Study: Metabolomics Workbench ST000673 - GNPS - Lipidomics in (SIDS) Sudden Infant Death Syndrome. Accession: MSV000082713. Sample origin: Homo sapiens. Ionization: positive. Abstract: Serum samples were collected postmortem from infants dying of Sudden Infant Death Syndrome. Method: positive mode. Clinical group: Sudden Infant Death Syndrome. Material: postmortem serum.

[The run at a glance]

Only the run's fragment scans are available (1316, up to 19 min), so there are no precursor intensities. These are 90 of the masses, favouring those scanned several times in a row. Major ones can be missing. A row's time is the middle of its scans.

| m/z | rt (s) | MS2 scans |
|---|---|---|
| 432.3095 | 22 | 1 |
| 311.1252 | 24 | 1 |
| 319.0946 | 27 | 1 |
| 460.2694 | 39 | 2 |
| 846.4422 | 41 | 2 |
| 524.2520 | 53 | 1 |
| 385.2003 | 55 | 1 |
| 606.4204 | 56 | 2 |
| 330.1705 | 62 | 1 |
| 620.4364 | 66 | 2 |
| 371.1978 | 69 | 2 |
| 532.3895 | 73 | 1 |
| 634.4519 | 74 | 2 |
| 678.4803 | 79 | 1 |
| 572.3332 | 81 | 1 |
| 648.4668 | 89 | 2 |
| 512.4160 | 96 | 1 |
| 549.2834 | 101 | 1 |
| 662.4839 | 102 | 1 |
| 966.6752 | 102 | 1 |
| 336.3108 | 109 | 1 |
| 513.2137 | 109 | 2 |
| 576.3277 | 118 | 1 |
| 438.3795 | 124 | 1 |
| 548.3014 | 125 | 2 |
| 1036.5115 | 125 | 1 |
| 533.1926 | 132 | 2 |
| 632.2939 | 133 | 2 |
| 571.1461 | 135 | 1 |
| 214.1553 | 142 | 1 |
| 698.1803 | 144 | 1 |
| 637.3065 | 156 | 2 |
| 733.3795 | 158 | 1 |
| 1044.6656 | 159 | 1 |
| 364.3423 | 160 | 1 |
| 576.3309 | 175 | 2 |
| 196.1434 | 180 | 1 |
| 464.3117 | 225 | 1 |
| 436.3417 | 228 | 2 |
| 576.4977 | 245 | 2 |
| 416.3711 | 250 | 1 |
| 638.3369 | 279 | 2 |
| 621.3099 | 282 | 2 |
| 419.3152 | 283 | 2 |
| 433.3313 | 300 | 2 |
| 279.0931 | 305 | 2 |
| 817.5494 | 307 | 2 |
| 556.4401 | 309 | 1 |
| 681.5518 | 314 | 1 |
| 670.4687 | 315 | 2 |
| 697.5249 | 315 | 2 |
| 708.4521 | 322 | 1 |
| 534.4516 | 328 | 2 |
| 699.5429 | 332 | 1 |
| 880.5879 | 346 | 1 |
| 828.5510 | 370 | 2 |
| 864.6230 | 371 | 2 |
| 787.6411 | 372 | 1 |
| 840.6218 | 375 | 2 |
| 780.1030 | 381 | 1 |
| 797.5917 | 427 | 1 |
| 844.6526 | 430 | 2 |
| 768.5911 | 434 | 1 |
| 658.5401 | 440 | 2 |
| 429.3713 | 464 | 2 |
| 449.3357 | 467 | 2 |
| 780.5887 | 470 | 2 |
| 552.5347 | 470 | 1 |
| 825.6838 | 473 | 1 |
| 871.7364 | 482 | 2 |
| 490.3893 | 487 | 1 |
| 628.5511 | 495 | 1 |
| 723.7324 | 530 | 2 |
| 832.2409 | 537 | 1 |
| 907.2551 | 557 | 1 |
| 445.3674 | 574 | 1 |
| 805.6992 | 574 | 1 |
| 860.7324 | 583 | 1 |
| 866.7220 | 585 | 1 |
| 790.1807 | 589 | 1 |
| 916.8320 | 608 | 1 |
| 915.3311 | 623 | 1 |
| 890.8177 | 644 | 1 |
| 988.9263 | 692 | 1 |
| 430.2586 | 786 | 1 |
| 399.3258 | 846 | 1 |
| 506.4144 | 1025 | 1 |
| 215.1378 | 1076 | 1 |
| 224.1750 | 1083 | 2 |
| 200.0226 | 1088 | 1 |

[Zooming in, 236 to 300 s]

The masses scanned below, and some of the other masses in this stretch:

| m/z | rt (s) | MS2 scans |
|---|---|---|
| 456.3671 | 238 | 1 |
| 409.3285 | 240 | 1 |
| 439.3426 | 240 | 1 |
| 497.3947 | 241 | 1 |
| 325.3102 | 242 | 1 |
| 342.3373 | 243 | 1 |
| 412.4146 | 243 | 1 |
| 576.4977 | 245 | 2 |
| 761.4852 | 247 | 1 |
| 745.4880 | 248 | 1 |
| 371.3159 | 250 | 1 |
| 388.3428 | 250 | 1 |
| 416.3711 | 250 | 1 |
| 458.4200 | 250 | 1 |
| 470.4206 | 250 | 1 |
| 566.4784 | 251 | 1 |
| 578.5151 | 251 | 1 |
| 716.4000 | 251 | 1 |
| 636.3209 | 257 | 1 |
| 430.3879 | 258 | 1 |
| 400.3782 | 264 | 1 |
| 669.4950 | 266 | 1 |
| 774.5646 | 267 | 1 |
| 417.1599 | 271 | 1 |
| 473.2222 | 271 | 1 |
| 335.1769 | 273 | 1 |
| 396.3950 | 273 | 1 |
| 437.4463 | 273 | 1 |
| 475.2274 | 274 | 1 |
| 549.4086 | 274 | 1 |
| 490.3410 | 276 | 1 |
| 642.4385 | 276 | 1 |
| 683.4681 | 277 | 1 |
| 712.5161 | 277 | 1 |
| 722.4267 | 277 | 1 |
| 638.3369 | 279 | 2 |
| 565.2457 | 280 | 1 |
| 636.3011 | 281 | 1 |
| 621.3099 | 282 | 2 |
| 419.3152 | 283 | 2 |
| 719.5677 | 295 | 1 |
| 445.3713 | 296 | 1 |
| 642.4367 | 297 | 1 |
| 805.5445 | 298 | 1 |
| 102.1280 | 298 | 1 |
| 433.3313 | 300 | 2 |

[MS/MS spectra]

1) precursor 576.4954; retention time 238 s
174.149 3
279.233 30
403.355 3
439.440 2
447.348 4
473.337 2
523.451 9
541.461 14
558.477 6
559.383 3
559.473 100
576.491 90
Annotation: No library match. Formula candidates: C36H66NO4+ 0.73; C34H67NNaO4+ 0.10. The first would be C36H62O4 as [M+NH4]+. Assuming C36H66NO4+: fragment formulas: 559.473 C36H63O4+, 541.461 C36H61O3+, 523.451 C36H59O2+, 279.233 C18H31O2+.

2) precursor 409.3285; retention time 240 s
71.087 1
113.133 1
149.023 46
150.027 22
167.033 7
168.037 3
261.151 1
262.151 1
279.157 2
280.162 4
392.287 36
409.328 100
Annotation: Composition C23H46NaO4+; not identified further. This ion alone may not settle the call.

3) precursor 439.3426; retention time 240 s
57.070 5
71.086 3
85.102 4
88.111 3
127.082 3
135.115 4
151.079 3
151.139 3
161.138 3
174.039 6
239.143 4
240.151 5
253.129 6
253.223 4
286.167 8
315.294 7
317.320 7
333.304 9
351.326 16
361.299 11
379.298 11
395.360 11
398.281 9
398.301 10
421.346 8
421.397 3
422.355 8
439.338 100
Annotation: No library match. No confident formula. By mass alone: 88.111 C5H14N+, 85.102 C6H13+, 71.086 C5H11+, 57.070 C4H9+.

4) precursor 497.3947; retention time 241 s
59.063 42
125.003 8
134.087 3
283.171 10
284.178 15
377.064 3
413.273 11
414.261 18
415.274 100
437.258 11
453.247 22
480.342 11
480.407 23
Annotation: Tentative composition C28H53N2O5+. This ion alone may not settle the call.

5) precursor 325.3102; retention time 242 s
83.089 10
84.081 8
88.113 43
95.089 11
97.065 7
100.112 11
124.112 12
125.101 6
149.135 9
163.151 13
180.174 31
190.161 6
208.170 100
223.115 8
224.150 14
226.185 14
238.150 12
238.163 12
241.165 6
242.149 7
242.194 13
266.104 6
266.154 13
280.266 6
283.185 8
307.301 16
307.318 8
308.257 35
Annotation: Composition C21H41O2+; not identified further. This ion alone may not settle the call.

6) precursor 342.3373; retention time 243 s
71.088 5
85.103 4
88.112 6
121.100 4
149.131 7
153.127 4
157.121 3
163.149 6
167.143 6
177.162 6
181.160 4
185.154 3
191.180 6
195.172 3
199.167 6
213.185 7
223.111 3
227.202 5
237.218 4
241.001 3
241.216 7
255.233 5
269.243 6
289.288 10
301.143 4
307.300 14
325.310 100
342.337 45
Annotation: Composition C21H44NO2+; not identified further.
Candidates for C21H40O2 [M+NH4]+, with the chance of each:
0.10 10-[(1R,2S)-2-octylcyclopropyl]decanoic acid, CCCCCCCCC1CC1CCCCCCCCCC(=O)O
0.90 other
Annotated peaks:
153.127 C10H17O+
163.149 C12H19+
167.143 C11H19O+
181.160 C12H21O+
213.185 C13H25O2+
241.216 C15H29O2+
255.233 C16H31O2+ loss of C5H13N
289.288 C21H37+ loss of 2 H2O + NH3
307.300 C21H39O+ loss of H2O + NH3
325.310 C21H41O2+ loss of NH3
342.337 precursor

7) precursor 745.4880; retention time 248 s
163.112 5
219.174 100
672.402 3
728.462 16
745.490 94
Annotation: Tentatively CC(C)(C)c1cc(Cn2c(=O)n(Cc3cc(C(C)(C)C)c(O)c(C(C)(C)C)c3)c(=O)n(Cc3cc(C(C)(C)C)c(O)c(C(C)(C)C)c3)c2=O)ccc1O (C44H61N3O6, [M+NH4]+).
Candidates for C44H61N3O6 [M+NH4]+, with the chance of each:
0.67 CC(C)(C)c1cc(Cn2c(=O)n(Cc3cc(C(C)(C)C)c(O)c(C(C)(C)C)c3)c(=O)n(Cc3cc(C(C)(C)C)c(O)c(C(C)(C)C)c3)c2=O)ccc1O
0.33 other
Annotated peaks:
163.112 C11H15O+
219.174 C15H23O+
728.462 C44H62N3O6+ loss of NH3
745.490 precursor

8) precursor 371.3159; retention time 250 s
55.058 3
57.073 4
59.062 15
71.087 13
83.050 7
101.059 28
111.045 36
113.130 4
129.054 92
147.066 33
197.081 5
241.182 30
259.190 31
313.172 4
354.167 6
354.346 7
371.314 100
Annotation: Tentative composition C22H43O4+. A better scan would help confirm this.
Annotated peaks:
83.050 C5H7O+
101.059 C5H9O2+
111.045 C6H7O2+
129.054 C6H9O3+
259.190 C14H27O4+
371.314 precursor

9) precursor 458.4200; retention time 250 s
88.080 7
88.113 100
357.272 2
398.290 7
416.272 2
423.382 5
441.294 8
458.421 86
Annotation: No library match. Formula candidates: C27H56NO4+ 0.65. Assuming C27H56NO4+: fragment formulas: 423.382 C27H51O3+, 88.113 C5H14N+.

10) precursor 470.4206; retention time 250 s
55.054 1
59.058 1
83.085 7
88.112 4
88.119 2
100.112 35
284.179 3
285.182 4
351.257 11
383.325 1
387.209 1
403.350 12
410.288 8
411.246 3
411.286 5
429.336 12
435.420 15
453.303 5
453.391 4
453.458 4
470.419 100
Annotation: Tentative composition C28H56NO4+.

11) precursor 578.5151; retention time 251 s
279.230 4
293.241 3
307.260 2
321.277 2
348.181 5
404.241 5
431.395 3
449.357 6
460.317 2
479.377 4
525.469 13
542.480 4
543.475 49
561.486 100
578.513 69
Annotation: Ion C36H68NO4+, likely [M+NH4]+ of C36H64O4; structure open.
Annotated peaks:
525.469 C36H61O2+ loss of 2 H2O + NH3
543.475 C36H63O3+ loss of H2O + NH3
561.486 C36H65O4+ loss of NH3
578.513 precursor

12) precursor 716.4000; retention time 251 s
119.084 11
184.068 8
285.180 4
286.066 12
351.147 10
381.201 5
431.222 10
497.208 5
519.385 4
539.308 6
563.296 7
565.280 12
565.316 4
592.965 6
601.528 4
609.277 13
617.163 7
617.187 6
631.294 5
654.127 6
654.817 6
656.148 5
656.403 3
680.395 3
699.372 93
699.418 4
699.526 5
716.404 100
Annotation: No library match. No confident formula. Losses from the precursor: NH3 to 699.372.

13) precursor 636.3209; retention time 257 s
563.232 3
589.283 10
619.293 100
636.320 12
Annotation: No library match. Formula candidates: C38H46F3NO2P+ 0.11. Losses from the precursor: NH3 to 619.293.

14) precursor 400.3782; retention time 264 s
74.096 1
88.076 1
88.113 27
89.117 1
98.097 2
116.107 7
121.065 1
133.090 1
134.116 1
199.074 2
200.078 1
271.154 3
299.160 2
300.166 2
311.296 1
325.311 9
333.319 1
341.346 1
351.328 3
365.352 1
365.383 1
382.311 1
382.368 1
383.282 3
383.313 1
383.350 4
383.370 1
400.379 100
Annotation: Ion C24H50NO3+, likely [M+H]+ of C24H49NO3; structure open. Likely class: Fatty Acyls.
Candidates for C24H49NO3 [M+H]+, with the chance of each:
0.10 N,N-bis(3-hydroxypropyl)octadecanamide, CCCCCCCCCCCCCCCCCC(=O)N(CCCO)CCCO
0.04 N,N-bis(2-hydroxypropyl)octadecanamide, CCCCCCCCCCCCCCCCCC(=O)N(CC(C)O)CC(C)O
0.86 other
Annotated peaks:
88.076 C4H10NO+
88.113 C5H14N+
98.097 C6H12N+
116.107 C6H14NO+
311.296 C20H39O2+ loss of C4H11NO
325.311 C21H41O2+ loss of C3H9NO
351.328 C23H43O2+
382.368 C24H48NO2+ loss of H2O
400.379 precursor

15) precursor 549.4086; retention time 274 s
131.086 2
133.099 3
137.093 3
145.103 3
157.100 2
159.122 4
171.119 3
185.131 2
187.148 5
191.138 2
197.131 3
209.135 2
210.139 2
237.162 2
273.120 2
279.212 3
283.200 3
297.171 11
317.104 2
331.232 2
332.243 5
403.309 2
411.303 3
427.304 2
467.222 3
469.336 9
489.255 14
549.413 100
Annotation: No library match. No confident formula. By mass alone: 131.086 C10H11+.

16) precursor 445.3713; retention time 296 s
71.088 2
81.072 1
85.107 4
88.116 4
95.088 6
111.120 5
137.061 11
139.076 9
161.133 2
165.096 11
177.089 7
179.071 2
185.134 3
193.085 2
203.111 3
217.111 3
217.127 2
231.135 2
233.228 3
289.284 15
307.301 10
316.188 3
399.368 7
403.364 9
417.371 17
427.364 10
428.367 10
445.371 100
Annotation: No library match. No confident formula. Losses from the precursor: CH2O2 to 399.368. By mass alone: 161.133 C12H17+.

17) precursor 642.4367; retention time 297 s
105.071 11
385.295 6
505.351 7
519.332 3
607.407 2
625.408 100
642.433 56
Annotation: Tentative composition C38H60NO7+.
Candidates for C38H56O7 [M+NH4]+, with the chance of each:
0.10 CCCCCCCCCCCCCCCC(=O)OCC(O)C1OC(c2ccc(C)cc2)OC2COC(c3ccc(C)cc3)OC21 (in silico)
0.90 other
Annotated peaks:
385.295 C22H41O5+
505.351 C30H49O6+
625.408 C38H57O7+ loss of NH3
642.433 precursor

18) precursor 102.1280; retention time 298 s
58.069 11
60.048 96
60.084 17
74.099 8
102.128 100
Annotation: Tentative composition C6H16N+.

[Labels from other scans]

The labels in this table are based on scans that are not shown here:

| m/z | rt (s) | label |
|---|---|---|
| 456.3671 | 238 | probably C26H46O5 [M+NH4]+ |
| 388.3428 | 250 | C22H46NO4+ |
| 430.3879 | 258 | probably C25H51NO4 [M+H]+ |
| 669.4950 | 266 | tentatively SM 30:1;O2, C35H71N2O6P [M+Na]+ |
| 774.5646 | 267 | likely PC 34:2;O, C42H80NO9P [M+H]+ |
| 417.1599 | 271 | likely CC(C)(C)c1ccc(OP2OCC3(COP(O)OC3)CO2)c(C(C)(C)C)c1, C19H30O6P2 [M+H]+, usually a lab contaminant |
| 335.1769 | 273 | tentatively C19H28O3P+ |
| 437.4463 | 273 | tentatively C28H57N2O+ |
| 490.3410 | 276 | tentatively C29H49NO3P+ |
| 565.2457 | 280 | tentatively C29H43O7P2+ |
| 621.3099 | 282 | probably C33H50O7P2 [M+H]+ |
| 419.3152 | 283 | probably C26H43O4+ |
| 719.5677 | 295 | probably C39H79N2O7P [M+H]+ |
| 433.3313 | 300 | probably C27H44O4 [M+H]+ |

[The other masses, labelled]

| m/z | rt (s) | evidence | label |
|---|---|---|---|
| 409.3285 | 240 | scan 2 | probably C23H46NaO4+ |
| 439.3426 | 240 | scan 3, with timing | probably [M+H]+ of the molecule that gives 456.3671 (C26H46O5) |
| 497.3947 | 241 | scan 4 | tentatively C28H53N2O5+ |
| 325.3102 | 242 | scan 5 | probably C21H41O2+ |
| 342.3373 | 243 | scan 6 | C21H44NO2+ |
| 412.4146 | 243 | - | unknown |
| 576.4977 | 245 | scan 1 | unknown |
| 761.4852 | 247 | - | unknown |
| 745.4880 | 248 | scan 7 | tentatively CC(C)(C)c1cc(Cn2c(=O)n(Cc3cc(C(C)(C)C)c(O)c(C(C)(C)C)c3)c(=O)n(Cc3cc(C(C)(C)C)c(O)c(C(C)(C)C)c3)c2=O)ccc1O, C44H61N3O6 [M+NH4]+, usually a lab contaminant |
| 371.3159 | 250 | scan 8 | tentatively C22H43O4+ |
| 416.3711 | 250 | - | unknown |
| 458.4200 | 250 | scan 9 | unknown |
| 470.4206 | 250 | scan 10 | tentatively C28H56NO4+ |
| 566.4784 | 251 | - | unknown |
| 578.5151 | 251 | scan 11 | probably C36H64O4 [M+NH4]+ |
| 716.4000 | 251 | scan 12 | unknown |
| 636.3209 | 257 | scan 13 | unknown |
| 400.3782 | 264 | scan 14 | probably C24H49NO3 [M+H]+ |
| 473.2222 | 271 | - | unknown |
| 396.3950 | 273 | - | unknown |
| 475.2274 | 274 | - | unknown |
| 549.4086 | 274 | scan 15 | unknown |
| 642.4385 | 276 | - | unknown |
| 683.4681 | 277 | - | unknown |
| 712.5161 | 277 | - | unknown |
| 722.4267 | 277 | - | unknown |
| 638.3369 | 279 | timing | probably [M+NH4]+ of the molecule that gives 621.3099 (C33H50O7P2) |
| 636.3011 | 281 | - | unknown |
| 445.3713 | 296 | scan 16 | unknown |
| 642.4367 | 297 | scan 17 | tentatively C38H60NO7+ |
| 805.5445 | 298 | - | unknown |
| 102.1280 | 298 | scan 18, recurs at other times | tentatively C6H16N+ (perhaps background, or a peak's tail) |

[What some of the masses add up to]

- At 238 s, 2 masses probably come from one molecule, C26H46O5: 456.3671 [M+NH4]+ and 439.3426 [M+H]+.
- At 282 s, 2 masses probably come from one molecule, C33H50O7P2: 621.3099 [M+H]+ and 638.3369 [M+NH4]+.